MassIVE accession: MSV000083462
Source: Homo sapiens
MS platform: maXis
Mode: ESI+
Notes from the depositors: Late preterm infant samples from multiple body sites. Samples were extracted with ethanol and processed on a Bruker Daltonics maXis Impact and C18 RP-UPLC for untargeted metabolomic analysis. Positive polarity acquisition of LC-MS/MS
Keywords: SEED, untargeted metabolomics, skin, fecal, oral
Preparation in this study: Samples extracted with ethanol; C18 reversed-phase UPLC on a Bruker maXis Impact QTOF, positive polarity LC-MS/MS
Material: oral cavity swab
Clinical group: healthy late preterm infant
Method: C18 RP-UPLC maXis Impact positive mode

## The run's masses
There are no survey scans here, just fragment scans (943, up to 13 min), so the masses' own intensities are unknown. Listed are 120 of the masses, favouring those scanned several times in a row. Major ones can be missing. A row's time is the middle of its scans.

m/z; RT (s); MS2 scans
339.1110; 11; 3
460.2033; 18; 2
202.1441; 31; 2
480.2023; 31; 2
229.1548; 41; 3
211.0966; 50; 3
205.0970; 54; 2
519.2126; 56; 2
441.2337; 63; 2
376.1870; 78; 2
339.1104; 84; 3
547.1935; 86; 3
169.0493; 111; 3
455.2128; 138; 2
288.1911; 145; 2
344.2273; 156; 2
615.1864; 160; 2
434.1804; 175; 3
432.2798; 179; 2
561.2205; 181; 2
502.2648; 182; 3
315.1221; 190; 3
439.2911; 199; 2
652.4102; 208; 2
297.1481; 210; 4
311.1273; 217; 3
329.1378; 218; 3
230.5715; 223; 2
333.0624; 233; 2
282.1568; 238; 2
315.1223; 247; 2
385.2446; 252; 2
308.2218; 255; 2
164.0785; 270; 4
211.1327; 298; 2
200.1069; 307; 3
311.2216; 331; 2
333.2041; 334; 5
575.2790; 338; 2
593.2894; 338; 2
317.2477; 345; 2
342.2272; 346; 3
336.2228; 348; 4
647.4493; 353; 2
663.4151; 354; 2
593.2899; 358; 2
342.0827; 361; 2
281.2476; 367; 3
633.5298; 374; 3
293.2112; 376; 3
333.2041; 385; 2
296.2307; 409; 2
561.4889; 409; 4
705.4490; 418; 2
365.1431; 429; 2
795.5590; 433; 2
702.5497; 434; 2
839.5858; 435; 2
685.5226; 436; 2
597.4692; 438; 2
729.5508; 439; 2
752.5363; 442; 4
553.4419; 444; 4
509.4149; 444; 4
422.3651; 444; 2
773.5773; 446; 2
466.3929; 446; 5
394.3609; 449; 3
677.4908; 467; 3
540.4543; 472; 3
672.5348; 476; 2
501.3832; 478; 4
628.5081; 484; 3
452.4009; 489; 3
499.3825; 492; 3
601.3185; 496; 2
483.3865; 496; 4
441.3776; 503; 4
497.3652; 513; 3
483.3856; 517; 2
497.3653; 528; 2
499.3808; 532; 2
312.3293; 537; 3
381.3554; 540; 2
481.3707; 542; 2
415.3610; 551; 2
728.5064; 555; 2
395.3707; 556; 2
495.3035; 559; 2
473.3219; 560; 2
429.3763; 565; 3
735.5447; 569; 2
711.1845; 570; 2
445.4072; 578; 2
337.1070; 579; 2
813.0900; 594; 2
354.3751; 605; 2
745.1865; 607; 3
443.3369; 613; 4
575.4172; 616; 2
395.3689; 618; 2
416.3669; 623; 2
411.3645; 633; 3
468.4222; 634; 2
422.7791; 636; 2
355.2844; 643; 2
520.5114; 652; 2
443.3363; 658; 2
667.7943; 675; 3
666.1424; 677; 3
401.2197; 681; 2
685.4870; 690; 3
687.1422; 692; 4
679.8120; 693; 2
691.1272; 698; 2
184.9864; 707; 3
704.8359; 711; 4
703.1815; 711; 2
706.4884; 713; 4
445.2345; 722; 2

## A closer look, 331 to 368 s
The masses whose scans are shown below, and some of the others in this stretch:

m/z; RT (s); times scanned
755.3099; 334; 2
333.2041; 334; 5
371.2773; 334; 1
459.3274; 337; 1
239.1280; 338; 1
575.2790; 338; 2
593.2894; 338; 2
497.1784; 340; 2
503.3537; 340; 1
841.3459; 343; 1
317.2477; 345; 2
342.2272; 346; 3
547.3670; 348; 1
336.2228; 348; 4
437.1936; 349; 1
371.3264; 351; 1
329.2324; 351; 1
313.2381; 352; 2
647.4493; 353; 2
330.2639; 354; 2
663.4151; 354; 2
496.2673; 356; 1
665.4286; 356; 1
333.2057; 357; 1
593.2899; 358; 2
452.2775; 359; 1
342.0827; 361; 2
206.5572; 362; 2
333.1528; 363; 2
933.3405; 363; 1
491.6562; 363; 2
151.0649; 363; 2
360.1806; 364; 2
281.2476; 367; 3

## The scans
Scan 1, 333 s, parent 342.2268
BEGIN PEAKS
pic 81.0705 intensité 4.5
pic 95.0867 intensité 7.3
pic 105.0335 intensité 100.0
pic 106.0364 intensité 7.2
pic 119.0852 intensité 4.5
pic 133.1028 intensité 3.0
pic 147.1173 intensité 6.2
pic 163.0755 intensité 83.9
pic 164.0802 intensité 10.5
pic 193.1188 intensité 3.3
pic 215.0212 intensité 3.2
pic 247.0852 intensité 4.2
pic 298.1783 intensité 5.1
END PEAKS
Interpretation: Ion C18H32NO5+, likely [M+NH4]+ of C18H28O5; structure open.
Ranked candidates for C18H28O5 [M+NH4]+:
0.24 2-[2-(2-ethoxypropoxy)propoxy]propyl benzoate, CCOC(C)COC(C)COC(C)COC(=O)c1ccccc1
0.05 CC(C)OCC(C)OCCOCC(C)OC(=O)c1ccccc1
0.71 other
Fragment ions:
163.0755: C10H11O2+
147.1173: C11H15+
119.0852: C9H11+
105.0335: C7H5O+
95.0867: C7H11+
81.0705: C6H9+

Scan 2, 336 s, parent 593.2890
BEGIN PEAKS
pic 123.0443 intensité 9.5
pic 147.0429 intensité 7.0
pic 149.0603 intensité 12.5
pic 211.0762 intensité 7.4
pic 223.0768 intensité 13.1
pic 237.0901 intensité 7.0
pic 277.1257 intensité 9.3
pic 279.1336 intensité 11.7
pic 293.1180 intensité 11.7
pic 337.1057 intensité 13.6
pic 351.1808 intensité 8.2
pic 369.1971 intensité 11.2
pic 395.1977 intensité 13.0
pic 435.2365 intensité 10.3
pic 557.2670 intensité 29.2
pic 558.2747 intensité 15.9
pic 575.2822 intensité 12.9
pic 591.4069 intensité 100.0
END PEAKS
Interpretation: Precursor loses H2O to 575.2822, 2 H2O to 557.2670. Formula: undetermined. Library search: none.

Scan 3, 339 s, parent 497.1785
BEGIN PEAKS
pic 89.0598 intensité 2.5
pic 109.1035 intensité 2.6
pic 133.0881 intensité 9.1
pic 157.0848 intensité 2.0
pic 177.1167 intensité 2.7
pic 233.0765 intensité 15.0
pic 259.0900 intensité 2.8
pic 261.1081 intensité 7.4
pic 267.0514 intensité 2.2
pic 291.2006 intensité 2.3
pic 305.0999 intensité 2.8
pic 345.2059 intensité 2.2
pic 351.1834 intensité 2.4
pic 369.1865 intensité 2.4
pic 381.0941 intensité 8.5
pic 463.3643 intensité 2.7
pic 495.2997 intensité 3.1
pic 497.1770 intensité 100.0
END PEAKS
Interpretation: Ion C25H30NaO9+, likely [M+Na]+ of C25H30O9; structure open. Likely class: Benzene and substituted derivatives. A better scan would help confirm this.
Fragment ions:
497.1770: C25H30NaO9+ precursor
381.0941: C19H18NaO7+
351.1834: C19H27O6+
267.0514: C12H11O7+
261.1081: C13H18NaO4+
233.0765: C11H14NaO4+
89.0598: C4H9O2+

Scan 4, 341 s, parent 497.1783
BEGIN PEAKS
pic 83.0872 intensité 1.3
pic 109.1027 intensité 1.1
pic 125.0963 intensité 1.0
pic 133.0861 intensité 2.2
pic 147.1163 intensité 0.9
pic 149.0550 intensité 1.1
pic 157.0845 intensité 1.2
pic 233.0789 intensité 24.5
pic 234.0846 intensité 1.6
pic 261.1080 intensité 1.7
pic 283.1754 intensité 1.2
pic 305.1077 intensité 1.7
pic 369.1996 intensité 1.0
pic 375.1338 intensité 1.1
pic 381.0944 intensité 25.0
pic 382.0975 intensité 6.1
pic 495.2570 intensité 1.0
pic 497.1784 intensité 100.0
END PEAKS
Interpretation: Ion C25H30NaO9+, likely [M+Na]+ of C25H30O9; structure open. Likely class: Benzene and substituted derivatives.
Fragment ions:
497.1784: C25H30NaO9+ precursor
381.0944: C19H18NaO7+
261.1080: C13H18NaO4+
133.0861: C6H13O3+
109.1027: C8H13+
83.0872: C6H11+

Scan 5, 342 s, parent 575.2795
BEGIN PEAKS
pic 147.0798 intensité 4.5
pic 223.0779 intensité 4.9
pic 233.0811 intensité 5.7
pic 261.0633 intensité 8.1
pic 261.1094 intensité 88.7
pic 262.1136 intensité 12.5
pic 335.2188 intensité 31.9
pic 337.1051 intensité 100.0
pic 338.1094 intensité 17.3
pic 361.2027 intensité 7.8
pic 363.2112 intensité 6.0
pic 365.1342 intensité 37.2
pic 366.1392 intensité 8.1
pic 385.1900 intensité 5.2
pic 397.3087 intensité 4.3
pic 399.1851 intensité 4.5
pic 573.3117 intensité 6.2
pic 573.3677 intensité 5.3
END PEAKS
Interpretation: Ranked ion formulas (unconfirmed): C30H43N2O7S+, score 0.09. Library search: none.

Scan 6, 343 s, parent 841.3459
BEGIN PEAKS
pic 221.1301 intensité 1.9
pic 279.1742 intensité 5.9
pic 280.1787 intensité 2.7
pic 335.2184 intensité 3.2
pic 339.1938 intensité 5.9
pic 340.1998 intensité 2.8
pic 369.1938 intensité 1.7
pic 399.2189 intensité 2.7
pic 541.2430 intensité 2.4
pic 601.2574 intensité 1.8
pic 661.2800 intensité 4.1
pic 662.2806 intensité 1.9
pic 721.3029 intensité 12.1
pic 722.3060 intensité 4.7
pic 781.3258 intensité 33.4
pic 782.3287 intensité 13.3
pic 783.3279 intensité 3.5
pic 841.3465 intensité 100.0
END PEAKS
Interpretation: Precursor loses C2H4O2 to 781.3258, C6H12O6 to 661.2800. Formula: undetermined. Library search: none.

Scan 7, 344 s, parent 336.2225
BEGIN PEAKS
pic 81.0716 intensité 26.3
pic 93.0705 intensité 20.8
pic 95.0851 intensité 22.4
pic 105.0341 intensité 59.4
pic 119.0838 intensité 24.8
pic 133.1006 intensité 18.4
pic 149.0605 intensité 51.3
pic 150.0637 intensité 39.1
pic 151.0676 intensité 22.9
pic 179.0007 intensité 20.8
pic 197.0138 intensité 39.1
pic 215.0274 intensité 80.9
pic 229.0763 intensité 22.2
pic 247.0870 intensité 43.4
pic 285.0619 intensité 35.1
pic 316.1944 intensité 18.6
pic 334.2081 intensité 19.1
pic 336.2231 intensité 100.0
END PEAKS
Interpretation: By mass alone: 93.0705 C7H9+, 81.0716 C6H9+. Formula: undetermined. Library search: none.

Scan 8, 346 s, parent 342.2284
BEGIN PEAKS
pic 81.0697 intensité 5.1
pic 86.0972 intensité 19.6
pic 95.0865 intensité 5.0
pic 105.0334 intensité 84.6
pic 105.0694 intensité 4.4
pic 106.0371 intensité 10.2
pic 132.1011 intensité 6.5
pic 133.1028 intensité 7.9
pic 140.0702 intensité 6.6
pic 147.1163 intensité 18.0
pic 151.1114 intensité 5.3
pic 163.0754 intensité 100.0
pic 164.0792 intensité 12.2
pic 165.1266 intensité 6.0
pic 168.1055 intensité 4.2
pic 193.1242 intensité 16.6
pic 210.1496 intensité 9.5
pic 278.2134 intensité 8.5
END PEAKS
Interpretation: Ion C18H32NO5+, likely [M+NH4]+ of C18H28O5; structure open. A better scan would help confirm this.
Ranked candidates for C18H28O5 [M+NH4]+:
0.17 2-[2-(2-ethoxypropoxy)propoxy]propyl benzoate, CCOC(C)COC(C)COC(C)COC(=O)c1ccccc1
0.04 CC(C)OCC(C)OCCOCC(C)OC(=O)c1ccccc1
0.79 other
Fragment ions:
278.2134: C17H28NO2+ (CH2O2 + H2O lost)
210.1496: C12H20NO2+
193.1242: C12H17O2+
165.1266: C11H17O+
163.0754: C10H11O2+
151.1114: C10H15O+
147.1163: C11H15+
133.1028: C10H13+
105.0694: C8H9+
105.0334: C7H5O+
95.0865: C7H11+
81.0697: C6H9+

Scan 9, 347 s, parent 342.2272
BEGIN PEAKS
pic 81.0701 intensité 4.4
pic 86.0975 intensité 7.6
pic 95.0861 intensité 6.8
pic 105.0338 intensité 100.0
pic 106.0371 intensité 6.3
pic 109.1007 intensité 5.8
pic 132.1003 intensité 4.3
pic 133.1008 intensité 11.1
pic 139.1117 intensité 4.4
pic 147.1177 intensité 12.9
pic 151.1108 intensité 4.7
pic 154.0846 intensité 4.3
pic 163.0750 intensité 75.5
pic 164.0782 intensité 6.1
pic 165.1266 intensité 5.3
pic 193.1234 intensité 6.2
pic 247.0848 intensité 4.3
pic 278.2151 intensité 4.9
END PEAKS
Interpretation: Ion C18H32NO5+, likely [M+NH4]+ of C18H28O5; structure open.
Ranked candidates for C18H28O5 [M+NH4]+:
0.24 2-[2-(2-ethoxypropoxy)propoxy]propyl benzoate, CCOC(C)COC(C)COC(C)COC(=O)c1ccccc1
0.05 CC(C)OCC(C)OCCOCC(C)OC(=O)c1ccccc1
0.71 other
Fragment ions:
193.1234: C12H17O2+
165.1266: C11H17O+
163.0750: C10H11O2+
151.1108: C10H15O+
147.1177: C11H15+
139.1117: C9H15O+
133.1008: C10H13+
109.1007: C8H13+
105.0338: C7H5O+
95.0861: C7H11+
81.0701: C6H9+

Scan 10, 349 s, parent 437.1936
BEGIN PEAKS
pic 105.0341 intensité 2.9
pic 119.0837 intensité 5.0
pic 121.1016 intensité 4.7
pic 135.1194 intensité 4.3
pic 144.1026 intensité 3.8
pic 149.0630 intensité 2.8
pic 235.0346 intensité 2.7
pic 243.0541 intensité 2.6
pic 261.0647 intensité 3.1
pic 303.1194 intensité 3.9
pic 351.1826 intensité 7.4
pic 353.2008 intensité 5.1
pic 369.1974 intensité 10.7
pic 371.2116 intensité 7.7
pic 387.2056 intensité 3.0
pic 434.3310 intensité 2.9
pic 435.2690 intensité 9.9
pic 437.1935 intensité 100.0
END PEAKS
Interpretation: Tentative composition C24H30NaO6+. A better scan would help confirm this.

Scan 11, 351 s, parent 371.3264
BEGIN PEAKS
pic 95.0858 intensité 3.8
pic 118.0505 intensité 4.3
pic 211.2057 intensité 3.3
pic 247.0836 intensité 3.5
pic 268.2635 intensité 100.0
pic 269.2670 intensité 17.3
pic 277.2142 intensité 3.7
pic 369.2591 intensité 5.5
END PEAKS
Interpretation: Tentative composition C21H43N2O3+. A better scan would help confirm this.
Fragment ions:
268.2635: C17H34NO+
118.0505: C4H8NO3+

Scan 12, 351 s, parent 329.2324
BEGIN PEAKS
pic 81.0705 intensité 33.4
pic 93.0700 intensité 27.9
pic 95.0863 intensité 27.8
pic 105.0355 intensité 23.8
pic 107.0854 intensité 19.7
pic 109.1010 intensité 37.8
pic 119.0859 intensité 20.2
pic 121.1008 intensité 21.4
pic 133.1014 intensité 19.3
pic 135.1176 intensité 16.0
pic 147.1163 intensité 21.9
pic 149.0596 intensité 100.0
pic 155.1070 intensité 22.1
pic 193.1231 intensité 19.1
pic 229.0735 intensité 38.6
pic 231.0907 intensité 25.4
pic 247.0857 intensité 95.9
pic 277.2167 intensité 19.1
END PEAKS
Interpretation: Tentative composition C18H33O5+.
Fragment ions:
155.1070: C9H15O2+
149.0596: C9H9O2+
147.1163: C11H15+
135.1176: C10H15+
133.1014: C10H13+
121.1008: C9H13+
119.0859: C9H11+
109.1010: C8H13+
107.0854: C8H11+
95.0863: C7H11+
93.0700: C7H9+
81.0705: C6H9+

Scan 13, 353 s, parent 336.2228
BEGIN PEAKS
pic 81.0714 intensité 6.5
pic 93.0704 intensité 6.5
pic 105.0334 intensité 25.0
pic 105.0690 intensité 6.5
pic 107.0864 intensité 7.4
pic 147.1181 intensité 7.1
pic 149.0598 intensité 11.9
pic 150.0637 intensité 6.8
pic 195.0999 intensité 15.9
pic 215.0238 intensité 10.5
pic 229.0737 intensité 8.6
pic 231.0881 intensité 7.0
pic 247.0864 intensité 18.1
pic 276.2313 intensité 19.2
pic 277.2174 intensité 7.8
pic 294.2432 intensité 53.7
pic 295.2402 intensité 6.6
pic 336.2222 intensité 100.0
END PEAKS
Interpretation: By mass alone: 107.0864 C8H11+, 93.0704 C7H9+, 81.0714 C6H9+. Formula: undetermined. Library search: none.

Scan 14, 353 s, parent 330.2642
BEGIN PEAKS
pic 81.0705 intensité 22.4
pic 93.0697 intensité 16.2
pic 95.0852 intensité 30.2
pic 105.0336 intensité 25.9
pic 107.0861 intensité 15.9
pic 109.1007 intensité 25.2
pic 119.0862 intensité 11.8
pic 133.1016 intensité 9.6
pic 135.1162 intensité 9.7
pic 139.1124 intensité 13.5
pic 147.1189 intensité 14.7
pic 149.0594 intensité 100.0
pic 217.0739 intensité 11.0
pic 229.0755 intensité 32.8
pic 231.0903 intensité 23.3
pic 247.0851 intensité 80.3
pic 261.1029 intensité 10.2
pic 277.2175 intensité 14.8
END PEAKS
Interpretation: Ion C18H36NO4+, likely [M+NH4]+ of C18H32O4; structure open.
Fragment ions:
277.2175: C18H29O2+ (2 H2O + NH3 lost)
149.0594: C9H9O2+
139.1124: C9H15O+
135.1162: C10H15+
133.1016: C10H13+
119.0862: C9H11+
109.1007: C8H13+
107.0861: C8H11+
105.0336: C7H5O+
95.0852: C7H11+
93.0697: C7H9+
81.0705: C6H9+

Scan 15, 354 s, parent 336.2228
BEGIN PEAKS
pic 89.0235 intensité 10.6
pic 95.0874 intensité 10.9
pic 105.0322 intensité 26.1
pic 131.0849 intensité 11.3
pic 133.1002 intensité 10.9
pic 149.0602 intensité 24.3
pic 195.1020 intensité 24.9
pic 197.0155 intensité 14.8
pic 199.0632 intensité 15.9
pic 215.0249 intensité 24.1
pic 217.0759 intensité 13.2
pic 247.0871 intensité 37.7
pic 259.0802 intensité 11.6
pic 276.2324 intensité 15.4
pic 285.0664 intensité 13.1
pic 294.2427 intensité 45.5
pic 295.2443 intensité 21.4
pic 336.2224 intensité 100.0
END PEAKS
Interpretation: By mass alone: 95.0874 C7H11+. Formula: undetermined. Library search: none.

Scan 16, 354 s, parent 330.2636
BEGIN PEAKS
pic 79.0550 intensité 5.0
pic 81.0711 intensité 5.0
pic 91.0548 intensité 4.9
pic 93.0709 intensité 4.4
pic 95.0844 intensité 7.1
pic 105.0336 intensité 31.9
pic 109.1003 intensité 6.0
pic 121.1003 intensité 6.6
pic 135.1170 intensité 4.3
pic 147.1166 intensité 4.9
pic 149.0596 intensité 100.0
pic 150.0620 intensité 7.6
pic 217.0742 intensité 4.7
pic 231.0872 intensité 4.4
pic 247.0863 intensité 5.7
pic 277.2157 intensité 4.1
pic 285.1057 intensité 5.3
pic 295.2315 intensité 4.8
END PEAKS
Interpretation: Tentative composition C18H36NO4+. A better scan would help confirm this.
Fragment ions:
277.2157: C18H29O2+ (2 H2O + NH3 lost)
149.0596: C9H9O2+
147.1166: C11H15+
135.1170: C10H15+
121.1003: C9H13+
109.1003: C8H13+
105.0336: C7H5O+
95.0844: C7H11+
93.0709: C7H9+
91.0548: C7H7+
81.0711: C6H9+
79.0550: C6H7+

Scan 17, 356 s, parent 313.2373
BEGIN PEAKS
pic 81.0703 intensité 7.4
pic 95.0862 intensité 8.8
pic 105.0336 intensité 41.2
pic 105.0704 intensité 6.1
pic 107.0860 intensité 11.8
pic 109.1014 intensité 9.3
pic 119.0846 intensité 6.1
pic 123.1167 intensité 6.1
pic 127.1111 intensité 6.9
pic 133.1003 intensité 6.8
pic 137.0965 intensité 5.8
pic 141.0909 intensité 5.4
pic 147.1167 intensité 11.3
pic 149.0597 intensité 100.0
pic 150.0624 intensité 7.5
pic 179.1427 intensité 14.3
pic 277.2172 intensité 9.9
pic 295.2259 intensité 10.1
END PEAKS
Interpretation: Appears at about the same time as scan 14, and the two masses fit one molecule, C18H32O4, as [M+NH4]+ there and [M+H]+ here. That would make the ion C18H33O4+.
Fragment ions:
295.2259: C18H31O3+ (H2O lost)
277.2172: C18H29O2+ (2 H2O lost)
179.1427: C12H19O+
149.0597: C9H9O2+
147.1167: C11H15+
141.0909: C8H13O2+
137.0965: C9H13O+
133.1003: C10H13+
127.1111: C8H15O+
123.1167: C9H15+
119.0846: C9H11+
109.1014: C8H13+
107.0860: C8H11+
105.0704: C8H9+
105.0336: C7H5O+
95.0862: C7H11+
81.0703: C6H9+

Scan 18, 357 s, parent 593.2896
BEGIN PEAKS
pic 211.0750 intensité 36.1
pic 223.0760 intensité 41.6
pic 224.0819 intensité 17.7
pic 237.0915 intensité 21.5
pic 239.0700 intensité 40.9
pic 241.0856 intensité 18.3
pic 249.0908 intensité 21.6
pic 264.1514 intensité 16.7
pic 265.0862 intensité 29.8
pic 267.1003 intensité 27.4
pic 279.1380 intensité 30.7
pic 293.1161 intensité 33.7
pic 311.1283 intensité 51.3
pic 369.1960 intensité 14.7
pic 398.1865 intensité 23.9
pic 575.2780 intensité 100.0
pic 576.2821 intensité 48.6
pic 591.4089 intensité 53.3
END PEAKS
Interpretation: Tentative composition C38H41O6+. A better scan would help confirm this.
Fragment ions:
575.2780: C38H39O5+ (H2O lost)
311.1283: C19H19O4+
293.1161: C19H17O3+
279.1380: C19H19O2+
267.1003: C17H15O3+
265.0862: C17H13O3+
249.0908: C17H13O2+
241.0856: C15H13O3+
239.0700: C15H11O3+
237.0915: C16H13O2+
223.0760: C15H11O2+
211.0750: C14H11O2+

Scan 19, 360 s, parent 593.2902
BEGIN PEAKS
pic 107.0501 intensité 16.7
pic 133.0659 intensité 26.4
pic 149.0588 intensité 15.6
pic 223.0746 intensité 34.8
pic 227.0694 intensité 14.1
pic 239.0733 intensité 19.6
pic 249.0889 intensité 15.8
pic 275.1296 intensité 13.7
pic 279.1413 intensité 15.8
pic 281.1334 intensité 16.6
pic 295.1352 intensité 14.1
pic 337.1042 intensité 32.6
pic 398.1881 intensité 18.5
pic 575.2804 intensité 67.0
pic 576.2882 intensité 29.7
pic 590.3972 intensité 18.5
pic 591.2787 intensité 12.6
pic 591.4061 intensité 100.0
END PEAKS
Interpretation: Tentative composition C38H41O6+. A better scan would help confirm this.
Fragment ions:
575.2804: C38H39O5+ (H2O lost)
337.1042: C20H17O5+
295.1352: C19H19O3+
281.1334: C22H17+
275.1296: C16H19O4+
249.0889: C17H13O2+
227.0694: C14H11O3+
223.0746: C15H11O2+
149.0588: C9H9O2+
133.0659: C9H9O+
107.0501: C7H7O+

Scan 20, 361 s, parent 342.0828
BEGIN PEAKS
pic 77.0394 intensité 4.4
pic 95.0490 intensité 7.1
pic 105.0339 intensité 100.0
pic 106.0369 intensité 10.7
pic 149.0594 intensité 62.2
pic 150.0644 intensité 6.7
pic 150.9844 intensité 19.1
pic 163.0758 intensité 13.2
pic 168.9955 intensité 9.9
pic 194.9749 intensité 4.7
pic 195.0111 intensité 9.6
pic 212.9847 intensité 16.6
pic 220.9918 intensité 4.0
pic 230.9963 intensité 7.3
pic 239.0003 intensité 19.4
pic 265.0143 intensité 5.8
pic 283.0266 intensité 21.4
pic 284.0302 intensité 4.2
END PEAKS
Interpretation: Reads as calcium adduct ion (CaC17H19N2OCl+).

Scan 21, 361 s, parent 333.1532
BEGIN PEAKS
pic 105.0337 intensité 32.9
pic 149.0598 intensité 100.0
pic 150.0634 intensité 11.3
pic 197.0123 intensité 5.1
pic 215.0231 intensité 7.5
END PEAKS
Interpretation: [M+NH4]+ of C18H18O5; best candidate, uncertain: Diethylene glycol dibenzoate, O=C(OCCOCCOC(=O)c1ccccc1)c1ccccc1. What was isolated is the M+1 isotope of that ion.

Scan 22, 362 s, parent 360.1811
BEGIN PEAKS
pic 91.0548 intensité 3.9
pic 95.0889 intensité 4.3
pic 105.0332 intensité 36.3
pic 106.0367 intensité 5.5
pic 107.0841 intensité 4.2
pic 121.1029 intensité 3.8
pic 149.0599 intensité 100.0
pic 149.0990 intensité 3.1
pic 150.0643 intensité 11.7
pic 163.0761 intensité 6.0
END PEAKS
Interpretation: Tentative composition C20H26NO5+.
Fragment ions:
163.0761: C10H11O2+
149.0599: C9H9O2+
107.0841: C8H11+
105.0332: C7H5O+

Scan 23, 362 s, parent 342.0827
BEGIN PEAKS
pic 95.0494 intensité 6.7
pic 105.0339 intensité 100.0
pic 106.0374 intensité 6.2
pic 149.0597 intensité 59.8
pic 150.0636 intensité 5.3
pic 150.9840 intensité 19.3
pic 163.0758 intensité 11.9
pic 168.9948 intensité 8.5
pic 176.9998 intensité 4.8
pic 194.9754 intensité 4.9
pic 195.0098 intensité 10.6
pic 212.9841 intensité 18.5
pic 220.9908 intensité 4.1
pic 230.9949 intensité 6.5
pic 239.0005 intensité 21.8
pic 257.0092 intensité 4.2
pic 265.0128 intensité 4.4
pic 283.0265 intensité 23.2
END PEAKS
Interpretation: Reads as calcium adduct ion (CaC17H19N2OCl+).

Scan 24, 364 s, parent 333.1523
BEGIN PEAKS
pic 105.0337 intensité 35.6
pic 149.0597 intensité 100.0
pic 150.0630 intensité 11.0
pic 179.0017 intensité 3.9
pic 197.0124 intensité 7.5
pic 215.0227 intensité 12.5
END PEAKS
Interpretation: [M+NH4]+ of C18H18O5, probably Diethylene glycol dibenzoate, O=C(OCCOCCOC(=O)c1ccccc1)c1ccccc1. What was isolated is the M+1 isotope of that ion.

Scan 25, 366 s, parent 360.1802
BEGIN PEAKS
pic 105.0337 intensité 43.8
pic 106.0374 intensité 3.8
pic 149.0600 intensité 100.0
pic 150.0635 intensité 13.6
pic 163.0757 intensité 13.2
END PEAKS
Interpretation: Tentative composition C20H26NO5+.
Fragment ions:
163.0757: C10H11O2+
149.0600: C9H9O2+
105.0337: C7H5O+

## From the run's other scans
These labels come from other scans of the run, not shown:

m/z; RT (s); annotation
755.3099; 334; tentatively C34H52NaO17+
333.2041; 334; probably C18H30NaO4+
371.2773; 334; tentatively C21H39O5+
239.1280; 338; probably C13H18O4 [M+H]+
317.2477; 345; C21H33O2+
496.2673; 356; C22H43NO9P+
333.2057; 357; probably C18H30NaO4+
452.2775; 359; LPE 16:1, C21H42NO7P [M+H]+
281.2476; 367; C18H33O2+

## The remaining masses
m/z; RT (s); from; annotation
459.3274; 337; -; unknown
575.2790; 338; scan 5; unknown
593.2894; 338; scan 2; unknown
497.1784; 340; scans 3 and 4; probably C25H30O9 [M+Na]+
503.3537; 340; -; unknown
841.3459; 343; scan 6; unknown
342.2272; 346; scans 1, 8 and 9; probably C18H28O5 [M+NH4]+
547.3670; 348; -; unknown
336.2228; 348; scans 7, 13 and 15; unknown
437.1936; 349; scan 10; tentatively C24H30NaO6+
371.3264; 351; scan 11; tentatively C21H43N2O3+
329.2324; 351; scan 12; tentatively C18H33O5+
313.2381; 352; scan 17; probably C18H32O4 [M+H]+
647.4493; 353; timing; probably [2M+Na]+ of the molecule that gives 313.2381 (C18H32O4)
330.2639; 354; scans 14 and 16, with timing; probably [M+NH4]+ of the molecule that gives 313.2381 (C18H32O4)
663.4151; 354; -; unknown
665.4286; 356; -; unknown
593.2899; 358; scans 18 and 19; tentatively C38H41O6+
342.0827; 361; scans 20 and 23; probably a calcium adduct ion
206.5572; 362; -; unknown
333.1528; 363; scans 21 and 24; perhaps an isotope peak of C18H22NO5+
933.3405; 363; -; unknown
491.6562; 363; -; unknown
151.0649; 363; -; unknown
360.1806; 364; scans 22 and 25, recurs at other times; tentatively C20H26NO5+ (perhaps background, or a peak's tail)

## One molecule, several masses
- At 352 s, 3 masses probably come from one molecule, C18H32O4: 313.2381 [M+H]+, 330.2639 [M+NH4]+ and 647.4493 [2M+Na]+.